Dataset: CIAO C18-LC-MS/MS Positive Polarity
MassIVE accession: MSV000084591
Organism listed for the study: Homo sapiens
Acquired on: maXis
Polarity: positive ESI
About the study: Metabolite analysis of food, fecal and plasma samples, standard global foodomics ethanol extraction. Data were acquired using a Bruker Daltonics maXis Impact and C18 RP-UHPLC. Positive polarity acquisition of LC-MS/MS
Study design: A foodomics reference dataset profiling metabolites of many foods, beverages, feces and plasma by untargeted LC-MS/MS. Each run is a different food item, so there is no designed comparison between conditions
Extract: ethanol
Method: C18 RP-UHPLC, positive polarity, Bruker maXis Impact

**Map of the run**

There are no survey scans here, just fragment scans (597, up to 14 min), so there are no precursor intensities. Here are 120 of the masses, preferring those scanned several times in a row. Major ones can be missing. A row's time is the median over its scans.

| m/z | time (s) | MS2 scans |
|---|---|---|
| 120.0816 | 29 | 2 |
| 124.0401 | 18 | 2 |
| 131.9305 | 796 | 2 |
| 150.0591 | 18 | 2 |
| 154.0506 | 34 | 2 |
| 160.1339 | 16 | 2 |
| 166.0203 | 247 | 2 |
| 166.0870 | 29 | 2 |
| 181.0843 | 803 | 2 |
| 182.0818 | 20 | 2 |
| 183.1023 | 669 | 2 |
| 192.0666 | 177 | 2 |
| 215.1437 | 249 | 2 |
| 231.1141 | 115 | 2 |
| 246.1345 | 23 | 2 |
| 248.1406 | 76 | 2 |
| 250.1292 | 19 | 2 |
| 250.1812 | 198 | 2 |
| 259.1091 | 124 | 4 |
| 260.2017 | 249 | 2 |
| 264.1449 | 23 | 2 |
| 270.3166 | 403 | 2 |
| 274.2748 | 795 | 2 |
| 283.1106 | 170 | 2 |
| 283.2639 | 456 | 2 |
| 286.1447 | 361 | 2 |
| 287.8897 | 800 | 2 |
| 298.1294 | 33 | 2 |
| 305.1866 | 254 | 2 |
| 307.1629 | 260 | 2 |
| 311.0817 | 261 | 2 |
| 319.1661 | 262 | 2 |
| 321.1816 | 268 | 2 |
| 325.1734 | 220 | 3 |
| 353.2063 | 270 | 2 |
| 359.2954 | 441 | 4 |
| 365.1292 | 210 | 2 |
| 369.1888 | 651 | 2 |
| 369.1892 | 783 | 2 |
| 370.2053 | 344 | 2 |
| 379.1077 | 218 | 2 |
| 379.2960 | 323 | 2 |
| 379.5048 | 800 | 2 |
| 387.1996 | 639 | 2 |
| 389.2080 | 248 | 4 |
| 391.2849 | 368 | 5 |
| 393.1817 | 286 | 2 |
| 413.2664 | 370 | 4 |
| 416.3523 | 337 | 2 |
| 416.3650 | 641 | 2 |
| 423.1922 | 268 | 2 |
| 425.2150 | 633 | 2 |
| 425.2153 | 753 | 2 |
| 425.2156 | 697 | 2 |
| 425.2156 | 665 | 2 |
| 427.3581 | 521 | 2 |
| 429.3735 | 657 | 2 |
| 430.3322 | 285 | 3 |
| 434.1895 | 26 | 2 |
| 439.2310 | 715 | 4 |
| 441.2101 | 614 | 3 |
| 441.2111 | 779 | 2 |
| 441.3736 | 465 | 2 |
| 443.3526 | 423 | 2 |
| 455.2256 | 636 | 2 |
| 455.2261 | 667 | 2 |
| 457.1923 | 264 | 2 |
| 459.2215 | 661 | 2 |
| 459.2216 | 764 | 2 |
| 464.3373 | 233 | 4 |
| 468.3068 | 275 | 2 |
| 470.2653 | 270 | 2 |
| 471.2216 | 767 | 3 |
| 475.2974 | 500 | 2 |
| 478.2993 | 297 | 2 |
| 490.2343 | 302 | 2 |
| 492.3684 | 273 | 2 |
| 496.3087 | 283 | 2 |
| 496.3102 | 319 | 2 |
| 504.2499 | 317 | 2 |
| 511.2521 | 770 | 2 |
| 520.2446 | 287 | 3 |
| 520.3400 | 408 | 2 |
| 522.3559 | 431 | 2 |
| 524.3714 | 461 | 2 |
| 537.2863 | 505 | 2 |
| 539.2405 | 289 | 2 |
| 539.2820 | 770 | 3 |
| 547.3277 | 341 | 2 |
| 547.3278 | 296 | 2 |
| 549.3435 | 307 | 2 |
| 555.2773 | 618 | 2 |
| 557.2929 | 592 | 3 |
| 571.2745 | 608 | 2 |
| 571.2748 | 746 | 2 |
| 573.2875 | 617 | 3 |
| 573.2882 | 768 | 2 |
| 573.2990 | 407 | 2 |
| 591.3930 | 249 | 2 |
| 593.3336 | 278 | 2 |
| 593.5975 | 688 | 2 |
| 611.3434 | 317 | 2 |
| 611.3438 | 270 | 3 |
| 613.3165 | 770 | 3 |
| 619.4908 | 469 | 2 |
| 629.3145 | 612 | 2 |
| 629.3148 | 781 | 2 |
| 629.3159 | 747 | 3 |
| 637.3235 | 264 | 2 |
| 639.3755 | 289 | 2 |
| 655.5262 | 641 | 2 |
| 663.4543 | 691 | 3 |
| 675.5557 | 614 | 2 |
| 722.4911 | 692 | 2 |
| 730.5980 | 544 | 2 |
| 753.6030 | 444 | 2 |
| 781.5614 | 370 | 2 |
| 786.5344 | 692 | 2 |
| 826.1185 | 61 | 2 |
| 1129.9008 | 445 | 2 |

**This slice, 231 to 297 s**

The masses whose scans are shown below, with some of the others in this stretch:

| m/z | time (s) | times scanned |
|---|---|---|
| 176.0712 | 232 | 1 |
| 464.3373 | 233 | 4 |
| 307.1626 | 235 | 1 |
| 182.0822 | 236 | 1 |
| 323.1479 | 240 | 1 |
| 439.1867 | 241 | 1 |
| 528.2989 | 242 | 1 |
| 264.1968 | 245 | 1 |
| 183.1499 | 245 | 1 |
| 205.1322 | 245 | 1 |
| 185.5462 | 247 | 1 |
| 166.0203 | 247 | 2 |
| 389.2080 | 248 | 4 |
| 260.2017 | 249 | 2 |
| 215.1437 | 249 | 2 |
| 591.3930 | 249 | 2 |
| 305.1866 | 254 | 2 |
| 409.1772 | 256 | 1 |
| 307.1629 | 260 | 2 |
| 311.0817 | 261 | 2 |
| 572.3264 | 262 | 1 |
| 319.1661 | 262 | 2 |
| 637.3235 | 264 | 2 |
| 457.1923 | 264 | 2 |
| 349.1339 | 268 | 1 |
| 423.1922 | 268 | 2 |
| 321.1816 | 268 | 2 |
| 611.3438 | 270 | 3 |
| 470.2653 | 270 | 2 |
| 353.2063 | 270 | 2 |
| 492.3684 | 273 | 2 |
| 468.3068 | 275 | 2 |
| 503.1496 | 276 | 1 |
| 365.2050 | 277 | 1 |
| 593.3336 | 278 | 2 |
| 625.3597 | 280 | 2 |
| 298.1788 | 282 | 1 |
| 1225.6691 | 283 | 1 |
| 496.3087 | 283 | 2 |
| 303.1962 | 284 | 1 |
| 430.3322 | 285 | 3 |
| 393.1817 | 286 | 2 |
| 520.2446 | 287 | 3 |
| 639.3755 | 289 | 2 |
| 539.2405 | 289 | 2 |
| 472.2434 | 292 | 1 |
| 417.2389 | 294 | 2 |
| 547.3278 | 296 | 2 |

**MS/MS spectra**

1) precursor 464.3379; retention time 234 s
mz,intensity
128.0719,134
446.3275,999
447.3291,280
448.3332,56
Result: Ion C27H46NO5+, likely [M+H]+ of C27H45NO5; structure open.
Annotated peaks:
- 128.0719 C6H10NO2+
- 446.3275 C27H44NO4+ (H2O lost)

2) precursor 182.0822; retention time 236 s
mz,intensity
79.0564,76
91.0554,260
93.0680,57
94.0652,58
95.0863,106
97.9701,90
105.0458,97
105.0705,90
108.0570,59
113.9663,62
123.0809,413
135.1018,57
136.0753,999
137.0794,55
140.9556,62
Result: Ion formula probably C9H12NO3+. The call may need more than this one scan.

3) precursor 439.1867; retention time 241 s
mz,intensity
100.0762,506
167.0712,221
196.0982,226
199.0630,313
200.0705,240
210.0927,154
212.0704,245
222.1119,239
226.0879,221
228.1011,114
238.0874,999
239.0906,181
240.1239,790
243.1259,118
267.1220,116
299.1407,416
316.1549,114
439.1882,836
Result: Ion C24H27N2O6+, likely [M+H]+ of C24H26N2O6; structure open.
Annotated peaks:
- 100.0762 C5H10NO+
- 167.0712 C9H11O3+
- 196.0982 C10H14NO3+
- 199.0630 C12H9NO2+•
- 200.0705 C12H10NO2+
- 210.0927 C14H12NO+
- 212.0704 C13H10NO2+
- 226.0879 C14H12NO2+
- 228.1011 C11H16O5+•
- 238.0874 C15H12NO2+
- 240.1239 C12H18NO4+
- 243.1259 C15H17NO2+•
- 299.1407 C17H19N2O3+
- 316.1549 C18H22NO4+
- 439.1882 C24H27N2O6+ precursor

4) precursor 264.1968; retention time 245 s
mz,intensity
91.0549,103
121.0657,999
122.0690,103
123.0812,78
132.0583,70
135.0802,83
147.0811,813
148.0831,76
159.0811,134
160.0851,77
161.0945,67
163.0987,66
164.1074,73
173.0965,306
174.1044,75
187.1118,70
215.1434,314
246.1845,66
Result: C16H25NO2, [M+H]+: N-Desmethylvenlafaxine or an isomer (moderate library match). CNCC(c1ccc(OC)cc1)C1(O)CCCCC1.
Annotated peaks:
- 91.0549 C7H7+
- 121.0657 C8H9O+
- 135.0802 C9H11O+
- 147.0811 C10H11O+
- 164.1074 C10H14NO+
- 187.1118 C13H15O+
- 215.1434 C15H19O+

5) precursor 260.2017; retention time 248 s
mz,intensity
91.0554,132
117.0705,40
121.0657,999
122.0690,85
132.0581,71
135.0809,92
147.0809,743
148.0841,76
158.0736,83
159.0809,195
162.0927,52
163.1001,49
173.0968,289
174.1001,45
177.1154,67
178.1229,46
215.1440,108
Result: Ion formula C17H26NO+; adduct and structure open.
Annotated peaks:
- 91.0554 C7H7+
- 117.0705 C9H9+
- 121.0657 C8H9O+
- 135.0809 C9H11O+
- 147.0809 C10H11O+
- 159.0809 C11H11O+
- 162.0927 C10H12NO+ (C7H14 lost)
- 173.0968 C12H13O+ (C5H13N lost)
- 178.1229 C11H16NO+ (C6H10 lost)
- 215.1440 C15H19O+ (C2H7N lost)

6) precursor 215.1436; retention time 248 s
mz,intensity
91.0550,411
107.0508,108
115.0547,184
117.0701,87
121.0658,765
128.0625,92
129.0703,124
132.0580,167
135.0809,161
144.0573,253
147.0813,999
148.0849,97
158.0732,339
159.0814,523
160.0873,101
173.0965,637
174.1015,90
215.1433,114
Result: Ion formula C15H19O+; adduct and structure open.
Annotated peaks:
- 91.0550 C7H7+
- 115.0547 C9H7+
- 117.0701 C9H9+ (C6H10O lost)
- 121.0658 C8H9O+ (C7H10 lost)
- 129.0703 C10H9+ (C5H10O lost)
- 132.0580 C9H8O+•
- 135.0809 C9H11O+ (C6H8 lost)
- 144.0573 C10H8O+•
- 147.0813 C10H11O+ (C5H8 lost)
- 158.0732 C11H10O+•
- 159.0814 C11H11O+ (C4H8 lost)
- 173.0965 C12H13O+ (C3H6 lost)
- 215.1433 C15H19O+ precursor

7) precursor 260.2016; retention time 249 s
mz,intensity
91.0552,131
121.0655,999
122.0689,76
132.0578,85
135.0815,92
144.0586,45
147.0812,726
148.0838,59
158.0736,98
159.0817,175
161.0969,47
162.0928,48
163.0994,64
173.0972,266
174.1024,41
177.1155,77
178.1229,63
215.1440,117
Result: Ion formula C17H26NO+; adduct and structure open.
Annotated peaks:
- 91.0552 C7H7+
- 121.0655 C8H9O+
- 135.0815 C9H11O+
- 147.0812 C10H11O+
- 159.0817 C11H11O+
- 161.0969 C11H13O+ (C6H13N lost)
- 162.0928 C10H12NO+ (C7H14 lost)
- 173.0972 C12H13O+ (C5H13N lost)
- 178.1229 C11H16NO+ (C6H10 lost)
- 215.1440 C15H19O+ (C2H7N lost)

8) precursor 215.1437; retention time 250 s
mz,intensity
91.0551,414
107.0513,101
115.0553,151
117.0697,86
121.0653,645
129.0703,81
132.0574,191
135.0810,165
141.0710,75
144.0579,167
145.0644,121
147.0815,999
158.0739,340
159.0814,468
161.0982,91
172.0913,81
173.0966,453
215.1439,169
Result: Ion formula C15H19O+; adduct and structure open.
Annotated peaks:
- 91.0551 C7H7+
- 115.0553 C9H7+
- 117.0697 C9H9+ (C6H10O lost)
- 121.0653 C8H9O+ (C7H10 lost)
- 129.0703 C10H9+ (C5H10O lost)
- 132.0574 C9H8O+•
- 135.0810 C9H11O+ (C6H8 lost)
- 141.0710 C11H9+ (C4H10O lost)
- 144.0579 C10H8O+•
- 147.0815 C10H11O+ (C5H8 lost)
- 158.0739 C11H10O+•
- 159.0814 C11H11O+ (C4H8 lost)
- 173.0966 C12H13O+ (C3H6 lost)
- 215.1439 C15H19O+ precursor

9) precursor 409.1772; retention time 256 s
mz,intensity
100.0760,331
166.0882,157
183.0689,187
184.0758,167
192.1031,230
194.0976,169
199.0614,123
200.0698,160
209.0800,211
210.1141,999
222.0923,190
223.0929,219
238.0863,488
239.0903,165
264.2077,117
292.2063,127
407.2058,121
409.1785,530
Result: Ion C23H25N2O5+, likely [M+H]+ of C23H24N2O5; structure open.
Candidates for C23H24N2O5 [M+H]+, with the chance of each:
- Oc1cc(OCC(O)CNCCOc2ccccc2O)c2c(c1)[nH]c1ccccc12 (in silico) 0.05
- Oc1ccccc1OCCNCC(O)COc1cccc2[nH]c3cccc(O)c3c12 (in silico) 0.05
- Oc1ccccc1OCCNCC(O)COc1cccc2[nH]c3c(O)cccc3c12 (in silico) 0.04
- not listed 0.86
Annotated peaks:
- 100.0760 C5H10NO+
- 166.0882 C9H12NO2+
- 183.0689 C12H9NO+•
- 184.0758 C12H10NO+
- 192.1031 C11H14NO2+
- 194.0976 C14H12N+
- 199.0614 C9H11O5+
- 200.0698 C9H12O5+•
- 210.1141 C11H16NO3+
- 222.0923 C15H12NO+
- 238.0863 C15H12NO2+
- 409.1785 C23H25N2O5+ precursor

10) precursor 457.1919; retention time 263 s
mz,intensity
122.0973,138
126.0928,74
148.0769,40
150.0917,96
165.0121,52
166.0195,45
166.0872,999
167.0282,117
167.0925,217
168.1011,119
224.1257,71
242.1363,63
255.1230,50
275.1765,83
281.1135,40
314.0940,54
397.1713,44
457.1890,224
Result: By mass alone: 126.0928 C7H12NO+, 122.0973 C8H12N+. Formula: undetermined. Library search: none.

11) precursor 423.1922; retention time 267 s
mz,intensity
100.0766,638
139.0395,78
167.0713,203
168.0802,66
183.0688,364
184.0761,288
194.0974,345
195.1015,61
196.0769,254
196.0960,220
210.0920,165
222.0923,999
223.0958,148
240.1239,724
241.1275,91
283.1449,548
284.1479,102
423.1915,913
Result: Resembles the [M+H]+ spectrum of Carvedilol (COc1ccccc1OCCNCC(O)COc1cccc2[nH]c3ccccc3c12, m/z 407.1965); the precursor differs by +O. Ion C24H27N2O5+, neutral C24H26N2O5. The scaffold is a hypothesis.
Annotated peaks:
- 100.0766 C5H10NO+
- 139.0395 C7H7O3+
- 167.0713 C9H11O3+
- 183.0688 C12H9NO+•
- 184.0761 C12H10NO+
- 194.0974 C14H12N+
- 196.0769 C13H10NO+
- 210.0920 C14H12NO+
- 222.0923 C15H12NO+
- 240.1239 C12H18NO4+
- 283.1449 C17H19N2O2+
- 423.1915 C24H27N2O5+ precursor

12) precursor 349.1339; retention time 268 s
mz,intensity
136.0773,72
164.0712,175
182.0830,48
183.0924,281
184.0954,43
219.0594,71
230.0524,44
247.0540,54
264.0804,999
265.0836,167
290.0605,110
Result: [M+H]+, C16H20N4O3S, Cc1cccc(Nc2ccncc2S(=O)(=O)NC(=O)NC(C)C)c1, Torasemide [level 2].
Annotated peaks:
- 182.0830 C9H12NO3+
- 219.0594 C11H11N2OS+
- 247.0540 C12H11N2O2S+
- 264.0804 C12H14N3O2S+ (C4H7NO lost)
- 290.0605 C13H12N3O3S+ (C3H9N lost)

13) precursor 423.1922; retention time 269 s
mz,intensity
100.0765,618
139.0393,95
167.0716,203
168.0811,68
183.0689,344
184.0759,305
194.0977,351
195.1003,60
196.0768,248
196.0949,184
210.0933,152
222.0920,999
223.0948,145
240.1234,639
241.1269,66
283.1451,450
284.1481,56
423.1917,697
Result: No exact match. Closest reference: Carvedilol, COc1ccccc1OCCNCC(O)COc1cccc2[nH]c3ccccc3c12 ([M+H]+ 407.1965), shifted by +15.9949 (+O). So [M+H]+ of C24H26N2O5. The link is tentative.
Annotated peaks:
- 100.0765 C5H10NO+
- 139.0393 C7H7O3+
- 167.0716 C9H11O3+
- 168.0811 C12H10N+
- 183.0689 C12H9NO+•
- 184.0759 C12H10NO+
- 194.0977 C14H12N+
- 196.0768 C13H10NO+
- 210.0933 C14H12NO+
- 222.0920 C15H12NO+
- 240.1234 C12H18NO4+
- 283.1451 C17H19N2O2+
- 423.1917 C24H27N2O5+ precursor

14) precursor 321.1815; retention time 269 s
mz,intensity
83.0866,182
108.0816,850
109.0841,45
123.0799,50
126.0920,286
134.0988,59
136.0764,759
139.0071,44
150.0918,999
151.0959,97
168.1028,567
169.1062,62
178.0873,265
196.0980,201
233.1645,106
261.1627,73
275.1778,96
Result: Ion C17H25N2O4+, likely [M+H]+ of C17H24N2O4; structure open.
Annotated peaks:
- 83.0866 C6H11+
- 108.0816 C7H10N+
- 126.0920 C7H12NO+
- 136.0764 C8H10NO+
- 150.0918 C9H12NO+
- 168.1028 C9H14NO2+
- 178.0873 C10H12NO2+
- 196.0980 C10H14NO3+
- 261.1627 C15H21N2O2+ (C2H4O2 lost)
- 275.1778 C16H23N2O2+ (CH2O2 lost)

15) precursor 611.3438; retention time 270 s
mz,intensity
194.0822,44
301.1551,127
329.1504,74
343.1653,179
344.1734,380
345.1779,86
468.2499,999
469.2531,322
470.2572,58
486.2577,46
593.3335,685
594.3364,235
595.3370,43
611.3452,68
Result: Ion C33H47N4O7+, likely [M+H]+ of C33H46N4O7; structure open.
Candidates for C33H46N4O7 [M+H]+, with the chance of each:
- CCC1C(C=C2NC(Cc3[nH]c(CC4NC(=O)C(C(C)O)=C4C)c(C)c3CCC(=O)O)=C(CCC(=O)O)C2C)NC(=O)C1C 0.06
- CC=C1C(O)NC(Cc2[nH]c(C=c3[nH]c(=C(O)C4NC(=O)C(C)C4CC)c(C)c3CCC(=O)O)c(CCC(=O)O)c2C)C1C 0.06
- not listed 0.88
Annotated peaks:
- 194.0822 C10H12NO3+
- 301.1551 C17H21N2O3+
- 329.1504 C18H21N2O4+
- 344.1734 C16H26NO7+
- 468.2499 C26H34N3O5+
- 593.3335 C33H45N4O6+ (H2O lost)
- 611.3452 C33H47N4O7+ precursor

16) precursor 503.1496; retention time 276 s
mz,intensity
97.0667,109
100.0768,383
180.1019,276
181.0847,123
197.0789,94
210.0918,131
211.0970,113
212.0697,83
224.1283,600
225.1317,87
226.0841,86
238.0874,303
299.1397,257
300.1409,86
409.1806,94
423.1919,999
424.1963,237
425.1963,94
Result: Ion formula probably C24H27N2O8S+.
Candidates for C24H26N2O8S [M+H]+, with the chance of each:
- COc1ccccc1OCCNCC(O)COc1c(OS(=O)(=O)O)ccc2[nH]c3ccccc3c12 (in silico) 0.12
- COc1ccccc1OCCNCC(COc1c(O)ccc2[nH]c3ccccc3c12)OS(=O)(=O)O (in silico) 0.05
- not listed 0.83
Annotated peaks:
- 100.0768 C5H10NO+
- 180.1019 C10H14NO2+
- 210.0918 C14H12NO+
- 211.0970 C11H15O4+
- 224.1283 C12H18NO3+
- 238.0874 C15H12NO2+
- 299.1397 C17H19N2O3+
- 409.1806 C23H25N2O5+ (CH2O3S lost)
- 423.1919 C24H27N2O5+ (SO3 lost)

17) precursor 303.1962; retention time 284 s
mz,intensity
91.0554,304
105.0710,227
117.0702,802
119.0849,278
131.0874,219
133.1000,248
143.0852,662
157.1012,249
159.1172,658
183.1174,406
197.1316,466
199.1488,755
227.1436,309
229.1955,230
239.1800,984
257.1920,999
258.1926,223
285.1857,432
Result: Level 3: related to the [M+H-H2O]+ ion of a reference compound, CC1(C(=O)O)CCCC2(C)C1CCC13CC(CCC21)C1(CO)OC31, with -CH2 (-14.0157 Da). That gives C19H27O3+. The formula is firmer than the structure.
Annotated peaks:
- 91.0554 C7H7+
- 105.0710 C8H9+
- 117.0702 C9H9+
- 157.1012 C12H13+
- 159.1172 C12H15+
- 183.1174 C14H15+
- 199.1488 C15H19+
- 229.1955 C17H25+ (C2H2O3 lost)
- 239.1800 C18H23+ (CH2O2 + H2O lost)
- 257.1920 C18H25O+ (CH2O2 lost)
- 285.1857 C19H25O2+ (H2O lost)

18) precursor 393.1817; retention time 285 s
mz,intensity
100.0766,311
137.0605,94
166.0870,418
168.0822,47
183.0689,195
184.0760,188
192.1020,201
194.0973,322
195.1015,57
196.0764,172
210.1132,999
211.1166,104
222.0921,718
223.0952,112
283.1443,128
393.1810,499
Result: Tentatively Oc1ccccc1OCCNCC(O)COc1cccc2[nH]c3ccccc3c12 (C23H24N2O4, [M+H]+).
Candidates for C23H24N2O4 [M+H]+, with the chance of each:
- Oc1ccccc1OCCNCC(O)COc1cccc2[nH]c3ccccc3c12 0.70
- not listed 0.30
Annotated peaks:
- 100.0766 C5H10NO+
- 166.0870 C9H12NO2+
- 168.0822 C12H10N+
- 183.0689 C12H9NO+•
- 184.0760 C12H10NO+
- 192.1020 C11H14NO2+
- 194.0973 C14H12N+
- 196.0764 C13H10NO+
- 210.1132 C11H16NO3+
- 222.0921 C15H12NO+
- 283.1443 C17H19N2O2+
- 393.1810 C23H25N2O4+ precursor

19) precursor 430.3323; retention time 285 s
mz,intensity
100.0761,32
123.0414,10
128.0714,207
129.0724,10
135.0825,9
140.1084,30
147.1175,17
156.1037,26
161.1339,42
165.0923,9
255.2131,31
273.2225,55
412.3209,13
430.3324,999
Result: Ion formula C27H44NO3+; adduct and structure open.
Annotated peaks:
- 100.0761 C5H10NO+
- 128.0714 C6H10NO2+
- 140.1084 C8H14NO+
- 147.1175 C11H15+
- 156.1037 C8H14NO2+
- 161.1339 C12H17+
- 165.0923 C10H13O2+
- 255.2131 C19H27+
- 273.2225 C19H29O+
- 412.3209 C27H42NO2+ (H2O lost)
- 430.3324 C27H44NO3+ precursor

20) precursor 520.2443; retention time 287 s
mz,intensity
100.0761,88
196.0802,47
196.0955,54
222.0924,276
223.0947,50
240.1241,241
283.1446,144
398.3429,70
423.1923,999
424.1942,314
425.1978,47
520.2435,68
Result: Ion formula probably C29H34N3O6+.
Annotated peaks:
- 100.0761 C5H10NO+
- 222.0924 C15H12NO+
- 240.1241 C12H18NO4+
- 283.1446 C17H19N2O2+
- 423.1923 C24H27N2O5+ (C5H7NO lost)
- 520.2435 C29H34N3O6+ precursor

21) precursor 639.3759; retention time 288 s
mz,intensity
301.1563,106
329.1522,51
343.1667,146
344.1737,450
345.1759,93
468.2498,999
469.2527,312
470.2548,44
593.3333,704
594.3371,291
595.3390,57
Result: Ion C35H51N4O7+, likely [M+H]+ of C35H50N4O7; structure open.
Annotated peaks:
- 301.1563 C17H21N2O3+
- 329.1522 C18H21N2O4+
- 343.1667 C19H23N2O4+
- 344.1737 C16H26NO7+
- 468.2498 C26H34N3O5+
- 593.3333 C33H45N4O6+ (C2H6O lost)

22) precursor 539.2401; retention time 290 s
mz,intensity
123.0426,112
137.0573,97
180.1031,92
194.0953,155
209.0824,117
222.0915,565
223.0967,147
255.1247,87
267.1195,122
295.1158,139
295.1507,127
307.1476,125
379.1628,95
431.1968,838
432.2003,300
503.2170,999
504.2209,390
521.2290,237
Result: Precursor loses H2O to 521.2290. Tentative formulas, best first: C21H39N4O10S+, score 0.16. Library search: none.

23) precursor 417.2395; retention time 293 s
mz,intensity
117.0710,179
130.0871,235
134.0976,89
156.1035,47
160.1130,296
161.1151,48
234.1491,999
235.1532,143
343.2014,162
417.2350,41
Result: Level 3: C23H32N2O5 | [M+H]+ | ramipril or isomer | CCOC(=O)C(CCc1ccccc1)NC(C)C(=O)N1C(C(=O)O)CC2CCCC21 Ambiguous: Zabicipril (CCOC(=O)C(CCc1ccccc1)NC(C)C(=O)N1C2CCC(CC2)C1C(=O)O) fits too.
Annotated peaks:
- 117.0710 C9H9+
- 130.0871 C6H12NO2+
- 134.0976 C9H12N+
- 156.1035 C8H14NO2+
- 160.1130 C11H14N+
- 234.1491 C14H20NO2+
- 343.2014 C20H27N2O3+ (C3H6O2 lost)

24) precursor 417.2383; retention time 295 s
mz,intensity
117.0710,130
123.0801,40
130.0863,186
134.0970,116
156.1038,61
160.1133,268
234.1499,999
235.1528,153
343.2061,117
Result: [M+H]+ of C23H32N2O5. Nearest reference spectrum ramipril, c1cccc(CCC(NC(C)C(=O)N2C(C(=O)O)CC3CCCC32)C(=O)OCC)c1; the fit is partial, so an isomer is as likely. Alternative with the same formula: Zabicipril (CCOC(=O)C(CCc1ccccc1)NC(C)C(=O)N1C2CCC(CC2)C1C(=O)O).
Annotated peaks:
- 117.0710 C9H9+
- 130.0863 C6H12NO2+
- 134.0970 C9H12N+
- 160.1133 C11H14N+
- 234.1499 C14H20NO2+

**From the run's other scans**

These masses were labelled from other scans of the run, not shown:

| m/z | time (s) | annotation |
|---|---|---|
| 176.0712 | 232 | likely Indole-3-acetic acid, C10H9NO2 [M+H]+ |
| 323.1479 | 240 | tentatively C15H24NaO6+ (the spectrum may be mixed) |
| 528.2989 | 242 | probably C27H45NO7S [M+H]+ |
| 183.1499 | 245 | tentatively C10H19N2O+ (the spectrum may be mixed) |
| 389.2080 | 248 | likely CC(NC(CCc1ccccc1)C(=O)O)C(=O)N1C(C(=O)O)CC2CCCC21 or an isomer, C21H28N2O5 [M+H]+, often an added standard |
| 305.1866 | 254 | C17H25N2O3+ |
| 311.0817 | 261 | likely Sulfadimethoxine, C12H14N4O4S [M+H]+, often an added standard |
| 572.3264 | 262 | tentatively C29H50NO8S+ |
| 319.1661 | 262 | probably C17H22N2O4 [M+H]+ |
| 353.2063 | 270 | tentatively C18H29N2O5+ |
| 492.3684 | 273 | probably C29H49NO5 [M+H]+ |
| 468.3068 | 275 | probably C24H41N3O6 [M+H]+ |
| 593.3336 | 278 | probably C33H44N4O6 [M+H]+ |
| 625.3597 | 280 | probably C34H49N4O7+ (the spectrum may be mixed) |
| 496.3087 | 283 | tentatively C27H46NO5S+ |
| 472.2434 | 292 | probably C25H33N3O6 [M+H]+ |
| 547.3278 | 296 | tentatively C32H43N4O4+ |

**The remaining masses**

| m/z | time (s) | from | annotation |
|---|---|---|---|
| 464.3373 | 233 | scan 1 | probably C27H45NO5 [M+H]+ |
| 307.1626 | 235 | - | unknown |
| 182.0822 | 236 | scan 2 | tentatively C9H12NO3+ |
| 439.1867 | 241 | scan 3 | probably C24H26N2O6 [M+H]+ |
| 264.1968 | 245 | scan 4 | tentatively N-Desmethylvenlafaxine or an isomer, C16H25NO2 [M+H]+ |
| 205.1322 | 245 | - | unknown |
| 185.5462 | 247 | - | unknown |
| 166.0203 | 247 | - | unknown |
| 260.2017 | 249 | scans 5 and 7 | C17H26NO+ |
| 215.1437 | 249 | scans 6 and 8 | C15H19O+ |
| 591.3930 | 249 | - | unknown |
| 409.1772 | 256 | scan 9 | probably C23H24N2O5 [M+H]+ |
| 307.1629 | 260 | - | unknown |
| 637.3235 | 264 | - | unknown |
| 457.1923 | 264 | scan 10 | unknown |
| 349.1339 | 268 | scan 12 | putatively Torasemide, C16H20N4O3S [M+H]+ |
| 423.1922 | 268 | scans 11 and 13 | probably C24H26N2O5 [M+H]+ |
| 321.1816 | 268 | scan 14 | probably C17H24N2O4 [M+H]+ |
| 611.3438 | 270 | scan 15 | probably C33H46N4O7 [M+H]+ |
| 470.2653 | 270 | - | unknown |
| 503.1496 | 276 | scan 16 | tentatively C24H27N2O8S+ |
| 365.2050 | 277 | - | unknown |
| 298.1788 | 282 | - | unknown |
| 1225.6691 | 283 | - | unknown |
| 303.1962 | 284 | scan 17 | C19H27O3+ |
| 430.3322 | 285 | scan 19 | C27H44NO3+ |
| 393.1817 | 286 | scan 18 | tentatively Oc1ccccc1OCCNCC(O)COc1cccc2[nH]c3ccccc3c12, C23H24N2O4 [M+H]+ |
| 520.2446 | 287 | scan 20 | tentatively C29H34N3O6+ |
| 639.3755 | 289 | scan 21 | probably C35H50N4O7 [M+H]+ |
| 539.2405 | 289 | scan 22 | unknown |
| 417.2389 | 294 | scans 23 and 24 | tentatively ramipril or an isomer, C23H32N2O5 [M+H]+ |